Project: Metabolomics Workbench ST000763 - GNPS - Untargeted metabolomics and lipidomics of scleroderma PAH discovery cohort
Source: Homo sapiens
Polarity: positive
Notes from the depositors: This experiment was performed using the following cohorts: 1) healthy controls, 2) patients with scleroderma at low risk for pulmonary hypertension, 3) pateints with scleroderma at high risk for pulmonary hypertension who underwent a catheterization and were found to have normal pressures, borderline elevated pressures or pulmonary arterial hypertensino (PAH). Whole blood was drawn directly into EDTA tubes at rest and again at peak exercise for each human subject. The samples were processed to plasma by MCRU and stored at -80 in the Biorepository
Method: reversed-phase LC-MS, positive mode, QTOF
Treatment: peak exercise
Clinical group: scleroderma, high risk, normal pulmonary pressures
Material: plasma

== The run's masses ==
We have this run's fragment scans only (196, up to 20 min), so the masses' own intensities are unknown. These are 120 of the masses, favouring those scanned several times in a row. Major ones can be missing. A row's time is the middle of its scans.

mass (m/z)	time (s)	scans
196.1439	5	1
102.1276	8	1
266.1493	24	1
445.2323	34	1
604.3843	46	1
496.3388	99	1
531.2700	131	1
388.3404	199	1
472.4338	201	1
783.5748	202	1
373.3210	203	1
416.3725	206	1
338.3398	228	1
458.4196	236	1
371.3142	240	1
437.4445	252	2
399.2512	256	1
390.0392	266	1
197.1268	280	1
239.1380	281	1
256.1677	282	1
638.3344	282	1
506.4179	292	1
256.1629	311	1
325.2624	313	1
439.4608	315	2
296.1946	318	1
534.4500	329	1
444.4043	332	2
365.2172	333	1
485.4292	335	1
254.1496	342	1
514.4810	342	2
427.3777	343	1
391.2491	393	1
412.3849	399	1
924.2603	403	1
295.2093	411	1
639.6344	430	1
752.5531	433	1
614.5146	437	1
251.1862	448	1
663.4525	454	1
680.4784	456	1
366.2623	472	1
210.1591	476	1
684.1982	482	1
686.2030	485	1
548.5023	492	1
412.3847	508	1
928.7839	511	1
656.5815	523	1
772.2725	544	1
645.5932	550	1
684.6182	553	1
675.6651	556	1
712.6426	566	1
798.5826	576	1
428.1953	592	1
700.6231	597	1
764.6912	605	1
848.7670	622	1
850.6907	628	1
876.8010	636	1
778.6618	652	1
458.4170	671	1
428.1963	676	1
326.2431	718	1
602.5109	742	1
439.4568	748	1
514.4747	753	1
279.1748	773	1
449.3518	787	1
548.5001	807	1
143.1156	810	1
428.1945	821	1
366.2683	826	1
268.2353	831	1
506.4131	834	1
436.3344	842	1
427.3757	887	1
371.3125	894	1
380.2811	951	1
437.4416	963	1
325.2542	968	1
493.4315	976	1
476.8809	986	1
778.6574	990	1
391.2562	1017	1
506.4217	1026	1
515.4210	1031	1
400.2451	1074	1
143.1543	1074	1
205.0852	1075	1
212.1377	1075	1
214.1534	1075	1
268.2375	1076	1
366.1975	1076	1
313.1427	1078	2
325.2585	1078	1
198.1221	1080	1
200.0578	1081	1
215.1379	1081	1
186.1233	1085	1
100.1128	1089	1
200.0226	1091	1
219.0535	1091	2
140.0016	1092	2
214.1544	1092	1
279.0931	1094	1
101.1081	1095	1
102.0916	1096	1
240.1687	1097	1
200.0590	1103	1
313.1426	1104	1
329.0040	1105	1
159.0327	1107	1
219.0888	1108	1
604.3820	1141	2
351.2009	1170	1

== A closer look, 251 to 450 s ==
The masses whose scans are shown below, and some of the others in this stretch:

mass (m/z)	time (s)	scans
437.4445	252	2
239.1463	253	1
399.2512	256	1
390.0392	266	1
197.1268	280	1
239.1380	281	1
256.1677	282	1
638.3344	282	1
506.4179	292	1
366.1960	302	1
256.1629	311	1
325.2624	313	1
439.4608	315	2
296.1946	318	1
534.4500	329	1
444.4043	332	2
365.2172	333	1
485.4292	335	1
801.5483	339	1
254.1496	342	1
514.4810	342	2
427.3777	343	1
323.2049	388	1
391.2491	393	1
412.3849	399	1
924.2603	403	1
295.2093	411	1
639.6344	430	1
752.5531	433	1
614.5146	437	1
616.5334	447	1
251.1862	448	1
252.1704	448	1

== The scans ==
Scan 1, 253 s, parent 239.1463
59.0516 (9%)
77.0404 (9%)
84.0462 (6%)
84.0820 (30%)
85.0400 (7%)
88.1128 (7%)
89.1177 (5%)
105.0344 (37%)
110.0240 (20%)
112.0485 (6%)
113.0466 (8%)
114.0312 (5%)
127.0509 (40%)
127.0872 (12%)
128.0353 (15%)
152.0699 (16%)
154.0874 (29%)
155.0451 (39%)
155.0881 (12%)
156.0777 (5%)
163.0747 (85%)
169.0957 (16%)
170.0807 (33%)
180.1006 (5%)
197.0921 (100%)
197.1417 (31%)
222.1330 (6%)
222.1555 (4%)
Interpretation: Fragments with one fitting formula: 85.0400 C3H5N2O+.

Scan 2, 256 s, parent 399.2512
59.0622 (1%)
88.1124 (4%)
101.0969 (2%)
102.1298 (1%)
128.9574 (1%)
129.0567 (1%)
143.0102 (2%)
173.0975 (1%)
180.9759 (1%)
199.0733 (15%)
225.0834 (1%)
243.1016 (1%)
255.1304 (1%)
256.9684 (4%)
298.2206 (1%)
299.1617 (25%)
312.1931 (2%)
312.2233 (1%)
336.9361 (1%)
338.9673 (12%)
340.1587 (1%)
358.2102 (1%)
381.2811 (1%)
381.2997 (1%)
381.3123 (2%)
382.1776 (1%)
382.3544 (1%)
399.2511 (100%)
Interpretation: [M+H]+ of C18H39O7P, probably Tri(butoxyethyl)phosphate, CCCCOCCOP(=O)(OCCOCCCC)OCCOCCCC. Confidence 0.89. Likely class: Organic phosphoric acids and derivatives.
Ranked candidates for C18H39O7P [M+H]+:
- 0.89 Tri(butoxyethyl)phosphate, CCCCOCCOP(=O)(OCCOCCCC)OCCOCCCC
- 0.11 none of these
Peak assignments:
- 101.0969: C6H13O+
- 143.0102: C2H8O5P+
- 199.0733: C6H16O5P+
- 299.1617: C12H28O6P+ (loss of C6H12O)
- 399.2511: precursor

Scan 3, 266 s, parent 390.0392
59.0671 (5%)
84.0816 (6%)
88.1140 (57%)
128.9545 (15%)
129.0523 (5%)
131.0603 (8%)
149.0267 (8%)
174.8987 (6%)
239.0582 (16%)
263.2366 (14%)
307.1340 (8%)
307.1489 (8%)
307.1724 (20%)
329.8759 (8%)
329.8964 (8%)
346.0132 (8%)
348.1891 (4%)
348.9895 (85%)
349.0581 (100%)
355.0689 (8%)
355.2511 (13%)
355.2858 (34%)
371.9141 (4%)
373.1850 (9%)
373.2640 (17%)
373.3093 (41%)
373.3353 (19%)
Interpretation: Fragments with one fitting formula: 131.0603 C8H7N2+, 84.0816 C5H10N+.

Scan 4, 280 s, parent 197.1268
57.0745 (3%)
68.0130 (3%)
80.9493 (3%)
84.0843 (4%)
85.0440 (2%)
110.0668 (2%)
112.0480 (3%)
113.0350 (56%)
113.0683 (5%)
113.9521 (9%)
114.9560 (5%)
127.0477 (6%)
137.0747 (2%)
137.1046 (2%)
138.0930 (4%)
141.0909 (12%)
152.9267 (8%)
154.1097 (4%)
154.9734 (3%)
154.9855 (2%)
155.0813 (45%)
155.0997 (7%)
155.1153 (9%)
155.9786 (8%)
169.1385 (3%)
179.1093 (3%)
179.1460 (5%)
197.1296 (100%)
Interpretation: Ion formula probably C10H17N2O2+. This spectrum alone may not be enough to confirm it. Confidence 0.62.
Peak assignments:
- 68.0130: C3H2NO+ (loss of C7H15NO)
- 113.0350: C4H5N2O2+ (loss of C6H12)
- 141.0909: C8H13O2+ (loss of C2H4N2)
- 155.0813: C7H11N2O2+ (loss of C3H6)
- 197.1296: precursor

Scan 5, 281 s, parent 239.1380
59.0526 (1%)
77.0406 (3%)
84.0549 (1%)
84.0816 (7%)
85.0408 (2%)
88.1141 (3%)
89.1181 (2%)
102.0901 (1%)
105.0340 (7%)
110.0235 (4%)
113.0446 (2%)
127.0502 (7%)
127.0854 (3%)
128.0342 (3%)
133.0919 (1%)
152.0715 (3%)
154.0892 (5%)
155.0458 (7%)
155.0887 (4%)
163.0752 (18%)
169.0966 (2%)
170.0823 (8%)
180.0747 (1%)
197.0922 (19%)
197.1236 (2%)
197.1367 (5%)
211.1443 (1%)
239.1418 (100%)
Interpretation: Neutral losses: C3H6 to 197.0922. Fragments with one fitting formula: 152.0715 C8H10NO2+, 128.0342 C5H6NO3+, 110.0235 C5H4NO2+, 85.0408 C3H5N2O+, 84.0816 C5H10N+. Possible markers: 84.0816 (lysine or pipecolate immonium). Formula candidates: C12H19N2O3+, score 0.19.

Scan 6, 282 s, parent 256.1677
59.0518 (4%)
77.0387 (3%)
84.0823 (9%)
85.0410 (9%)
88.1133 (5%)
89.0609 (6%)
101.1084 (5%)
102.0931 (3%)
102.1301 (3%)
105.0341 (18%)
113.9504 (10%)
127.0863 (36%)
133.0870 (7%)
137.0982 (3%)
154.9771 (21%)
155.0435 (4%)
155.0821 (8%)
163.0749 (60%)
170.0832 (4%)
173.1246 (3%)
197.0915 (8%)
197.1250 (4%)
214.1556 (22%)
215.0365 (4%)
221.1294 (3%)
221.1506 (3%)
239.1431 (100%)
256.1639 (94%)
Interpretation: Ion formula probably C12H22N3O3+. Confidence 0.87.
Peak assignments:
- 88.1133: C5H14N+ (loss of C7H8N2O3)
- 101.1084: C5H13N2+ (loss of C7H9NO3)
- 105.0341: C7H5O+
- 127.0863: C6H11N2O+ (loss of C6H11NO2)
- 155.0821: C7H11N2O2+ (loss of C5H11NO)
- 163.0749: C10H11O2+
- 197.0915: C9H13N2O3+ (loss of C3H9N)
- 214.1556: C10H20N3O2+ (loss of C2H2O)
- 256.1639: precursor

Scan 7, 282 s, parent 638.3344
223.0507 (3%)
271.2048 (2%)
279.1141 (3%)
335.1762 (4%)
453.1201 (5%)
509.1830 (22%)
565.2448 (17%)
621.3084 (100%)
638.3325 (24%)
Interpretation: Ion formula probably C33H54NO7P2+. Confidence 0.59.
Ranked candidates for C33H50O7P2 [M+NH4]+:
- 0.39 CC(C)(C)c1ccc(OP2OCC3(CO2)COP(=O)(Oc2ccc(C(C)(C)C)cc2C(C)(C)C)OC3)c(C(C)(C)C)c1
- 0.61 none of these
Peak assignments:
- 453.1201: C21H27O7P2+ (loss of C12H27N)
- 509.1830: C25H35O7P2+ (loss of C8H19N)
- 565.2448: C29H43O7P2+ (loss of C4H11N)
- 621.3084: C33H51O7P2+ (loss of NH3)
- 638.3325: precursor

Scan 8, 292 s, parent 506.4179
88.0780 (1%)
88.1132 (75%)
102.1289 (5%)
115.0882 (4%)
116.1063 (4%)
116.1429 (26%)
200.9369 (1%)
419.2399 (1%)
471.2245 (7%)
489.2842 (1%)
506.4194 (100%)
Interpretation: Fragments with one fitting formula: 116.1429 C7H18N+, 102.1289 C6H16N+, 88.1132 C5H14N+. Formula candidates: C31H56NO4+, score 0.50.

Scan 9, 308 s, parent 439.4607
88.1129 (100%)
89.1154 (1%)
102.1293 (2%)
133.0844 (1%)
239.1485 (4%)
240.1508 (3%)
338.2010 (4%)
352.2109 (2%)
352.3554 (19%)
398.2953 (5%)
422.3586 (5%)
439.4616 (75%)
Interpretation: Ion formula probably C28H59N2O+. Confidence 0.77.
Peak assignments:
- 88.1129: C5H14N+
- 352.3554: C23H46NO+ (loss of C5H13N)
- 439.4616: precursor

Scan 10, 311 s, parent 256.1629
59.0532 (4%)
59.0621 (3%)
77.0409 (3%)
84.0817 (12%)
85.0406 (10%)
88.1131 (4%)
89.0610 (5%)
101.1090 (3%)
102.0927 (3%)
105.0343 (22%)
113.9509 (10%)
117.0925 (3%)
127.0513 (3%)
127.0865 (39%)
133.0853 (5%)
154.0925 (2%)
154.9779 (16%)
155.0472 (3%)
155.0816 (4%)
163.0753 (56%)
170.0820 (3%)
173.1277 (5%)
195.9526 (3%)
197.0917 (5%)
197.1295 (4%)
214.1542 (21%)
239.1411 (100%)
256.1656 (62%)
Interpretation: Ion formula probably C12H22N3O3+. Confidence 0.70.
Peak assignments:
- 84.0817: C5H10N+ (loss of C7H12N2O3)
- 85.0406: C3H5N2O+ (loss of C9H17NO2)
- 88.1131: C5H14N+ (loss of C7H8N2O3)
- 105.0343: C7H5O+
- 127.0865: C6H11N2O+ (loss of C6H11NO2)
- 163.0753: C10H11O2+
- 173.1277: C8H17N2O2+ (loss of C4H5NO)
- 197.0917: C9H13N2O3+ (loss of C3H9N)
- 214.1542: C10H20N3O2+ (loss of C2H2O)
- 239.1411: C12H19N2O3+ (loss of NH3)
- 256.1656: precursor

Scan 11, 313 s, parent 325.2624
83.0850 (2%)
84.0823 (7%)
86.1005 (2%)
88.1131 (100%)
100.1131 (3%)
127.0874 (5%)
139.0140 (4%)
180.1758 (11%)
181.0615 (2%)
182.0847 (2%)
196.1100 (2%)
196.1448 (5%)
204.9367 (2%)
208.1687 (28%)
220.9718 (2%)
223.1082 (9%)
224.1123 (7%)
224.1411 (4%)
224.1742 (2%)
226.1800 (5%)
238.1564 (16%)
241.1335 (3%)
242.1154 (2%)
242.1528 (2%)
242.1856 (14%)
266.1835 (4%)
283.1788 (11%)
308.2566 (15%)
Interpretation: Fragments with one fitting formula: 88.1131 C5H14N+. Formula candidates: C22H33N2+, score 0.09.

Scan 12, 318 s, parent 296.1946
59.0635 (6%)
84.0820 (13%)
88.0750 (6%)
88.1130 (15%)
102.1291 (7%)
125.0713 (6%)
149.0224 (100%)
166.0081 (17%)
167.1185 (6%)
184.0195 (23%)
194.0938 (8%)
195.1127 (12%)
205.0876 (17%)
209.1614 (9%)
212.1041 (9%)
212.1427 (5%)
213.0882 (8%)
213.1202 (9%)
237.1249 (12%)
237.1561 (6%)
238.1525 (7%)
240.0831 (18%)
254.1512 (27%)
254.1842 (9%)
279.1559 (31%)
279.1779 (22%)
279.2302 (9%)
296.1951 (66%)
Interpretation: Fragments with one fitting formula: 88.1130 C5H14N+, 88.0750 C4H10NO+, 84.0820 C5H10N+.

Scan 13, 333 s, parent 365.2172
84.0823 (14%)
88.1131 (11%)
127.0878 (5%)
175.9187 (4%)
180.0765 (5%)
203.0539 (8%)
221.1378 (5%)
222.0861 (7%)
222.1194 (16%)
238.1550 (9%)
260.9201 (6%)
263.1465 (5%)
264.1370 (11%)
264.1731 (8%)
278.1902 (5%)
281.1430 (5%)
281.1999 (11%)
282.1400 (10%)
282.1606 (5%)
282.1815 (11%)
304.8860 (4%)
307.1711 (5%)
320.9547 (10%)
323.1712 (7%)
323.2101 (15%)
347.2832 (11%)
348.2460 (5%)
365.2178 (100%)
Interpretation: Neutral losses: C3H6 to 323.1712. Fragments with one fitting formula: 127.0878 C6H11N2O+, 88.1131 C5H14N+.

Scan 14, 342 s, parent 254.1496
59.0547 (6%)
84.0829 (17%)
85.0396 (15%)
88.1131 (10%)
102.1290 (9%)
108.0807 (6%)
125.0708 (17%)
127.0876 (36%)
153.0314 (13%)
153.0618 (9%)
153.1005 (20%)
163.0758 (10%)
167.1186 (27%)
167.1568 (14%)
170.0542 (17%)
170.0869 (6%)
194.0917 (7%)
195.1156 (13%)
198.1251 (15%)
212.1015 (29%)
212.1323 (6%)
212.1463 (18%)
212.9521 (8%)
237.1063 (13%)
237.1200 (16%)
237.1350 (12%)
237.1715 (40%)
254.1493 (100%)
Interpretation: Fragments with one fitting formula: 127.0876 C6H11N2O+, 108.0807 C7H10N+, 102.1290 C6H16N+, 88.1131 C5H14N+, 85.0396 C3H5N2O+.

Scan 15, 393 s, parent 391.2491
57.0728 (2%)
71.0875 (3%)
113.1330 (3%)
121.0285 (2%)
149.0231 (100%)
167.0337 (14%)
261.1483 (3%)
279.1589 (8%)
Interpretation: Formula candidates: C23H35O5+, score 0.45.

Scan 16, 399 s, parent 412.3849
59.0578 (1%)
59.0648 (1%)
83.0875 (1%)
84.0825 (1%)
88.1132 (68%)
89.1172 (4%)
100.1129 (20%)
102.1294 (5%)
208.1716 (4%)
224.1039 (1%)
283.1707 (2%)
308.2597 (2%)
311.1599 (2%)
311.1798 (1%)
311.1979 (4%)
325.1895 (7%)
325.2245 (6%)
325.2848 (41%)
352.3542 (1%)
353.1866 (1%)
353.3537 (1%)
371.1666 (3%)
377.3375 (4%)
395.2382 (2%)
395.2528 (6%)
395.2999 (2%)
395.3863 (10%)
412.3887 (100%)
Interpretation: Fragments with one fitting formula: 100.1129 C6H14N+, 88.1132 C5H14N+.

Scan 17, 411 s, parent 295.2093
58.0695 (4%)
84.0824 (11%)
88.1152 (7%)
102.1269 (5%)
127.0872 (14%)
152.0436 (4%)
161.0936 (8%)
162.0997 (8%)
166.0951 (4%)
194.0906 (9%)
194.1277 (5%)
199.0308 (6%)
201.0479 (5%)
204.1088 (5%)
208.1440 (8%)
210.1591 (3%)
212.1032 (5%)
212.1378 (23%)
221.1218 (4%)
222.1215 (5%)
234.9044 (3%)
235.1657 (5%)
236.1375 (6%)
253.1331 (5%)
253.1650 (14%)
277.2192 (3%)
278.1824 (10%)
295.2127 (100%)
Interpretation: Neutral losses: NH3 to 278.1824, C3H9N to 236.1375. Fragments with one fitting formula: 102.1269 C6H16N+. Formula candidates: C13H28N4NaO2+, score 0.17.

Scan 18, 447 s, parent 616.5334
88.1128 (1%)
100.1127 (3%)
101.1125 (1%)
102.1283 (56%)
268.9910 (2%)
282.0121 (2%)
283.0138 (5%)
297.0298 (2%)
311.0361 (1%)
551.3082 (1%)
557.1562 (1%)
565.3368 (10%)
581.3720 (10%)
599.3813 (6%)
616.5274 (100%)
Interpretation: Fragments with one fitting formula: 102.1283 C6H16N+, 100.1127 C6H14N+.

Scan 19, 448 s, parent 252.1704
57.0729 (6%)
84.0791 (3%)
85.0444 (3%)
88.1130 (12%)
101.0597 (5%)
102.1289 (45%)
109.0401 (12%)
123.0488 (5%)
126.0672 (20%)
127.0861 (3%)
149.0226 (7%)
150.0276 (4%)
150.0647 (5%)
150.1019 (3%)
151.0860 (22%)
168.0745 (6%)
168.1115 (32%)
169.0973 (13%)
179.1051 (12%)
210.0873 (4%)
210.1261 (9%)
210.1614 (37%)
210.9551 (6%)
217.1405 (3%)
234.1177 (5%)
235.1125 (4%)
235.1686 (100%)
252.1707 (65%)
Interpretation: Neutral losses: C2H2O to 210.1614. Fragments with one fitting formula: 102.1289 C6H16N+, 88.1130 C5H14N+. Formula candidates: C13H22N3O2+, score 0.43.

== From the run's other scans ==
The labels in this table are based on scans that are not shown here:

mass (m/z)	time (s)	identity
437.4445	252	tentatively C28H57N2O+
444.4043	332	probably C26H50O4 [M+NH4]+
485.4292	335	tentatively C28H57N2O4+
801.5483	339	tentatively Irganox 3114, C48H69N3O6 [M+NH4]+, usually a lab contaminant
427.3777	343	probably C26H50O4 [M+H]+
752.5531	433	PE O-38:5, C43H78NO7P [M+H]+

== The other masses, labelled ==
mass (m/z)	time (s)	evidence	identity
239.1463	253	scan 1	unassigned
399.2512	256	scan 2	likely Tri(butoxyethyl)phosphate, C18H39O7P [M+H]+, usually a lab contaminant
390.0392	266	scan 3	unassigned
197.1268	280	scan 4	tentatively C10H17N2O2+
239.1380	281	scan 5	unassigned
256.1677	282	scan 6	tentatively C12H22N3O3+
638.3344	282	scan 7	tentatively C33H54NO7P2+
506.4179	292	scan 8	unassigned
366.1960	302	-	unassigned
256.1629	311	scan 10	tentatively C12H22N3O3+
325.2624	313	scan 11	unassigned
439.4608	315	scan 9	tentatively C28H59N2O+
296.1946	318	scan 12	unassigned
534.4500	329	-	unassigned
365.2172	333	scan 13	unassigned
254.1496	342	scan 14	unassigned
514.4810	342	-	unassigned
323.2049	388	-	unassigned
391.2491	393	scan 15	unassigned
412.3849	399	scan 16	unassigned
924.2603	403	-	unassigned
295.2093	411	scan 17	unassigned
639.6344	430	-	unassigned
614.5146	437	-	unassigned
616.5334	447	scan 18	unassigned
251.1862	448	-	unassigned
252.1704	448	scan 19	unassigned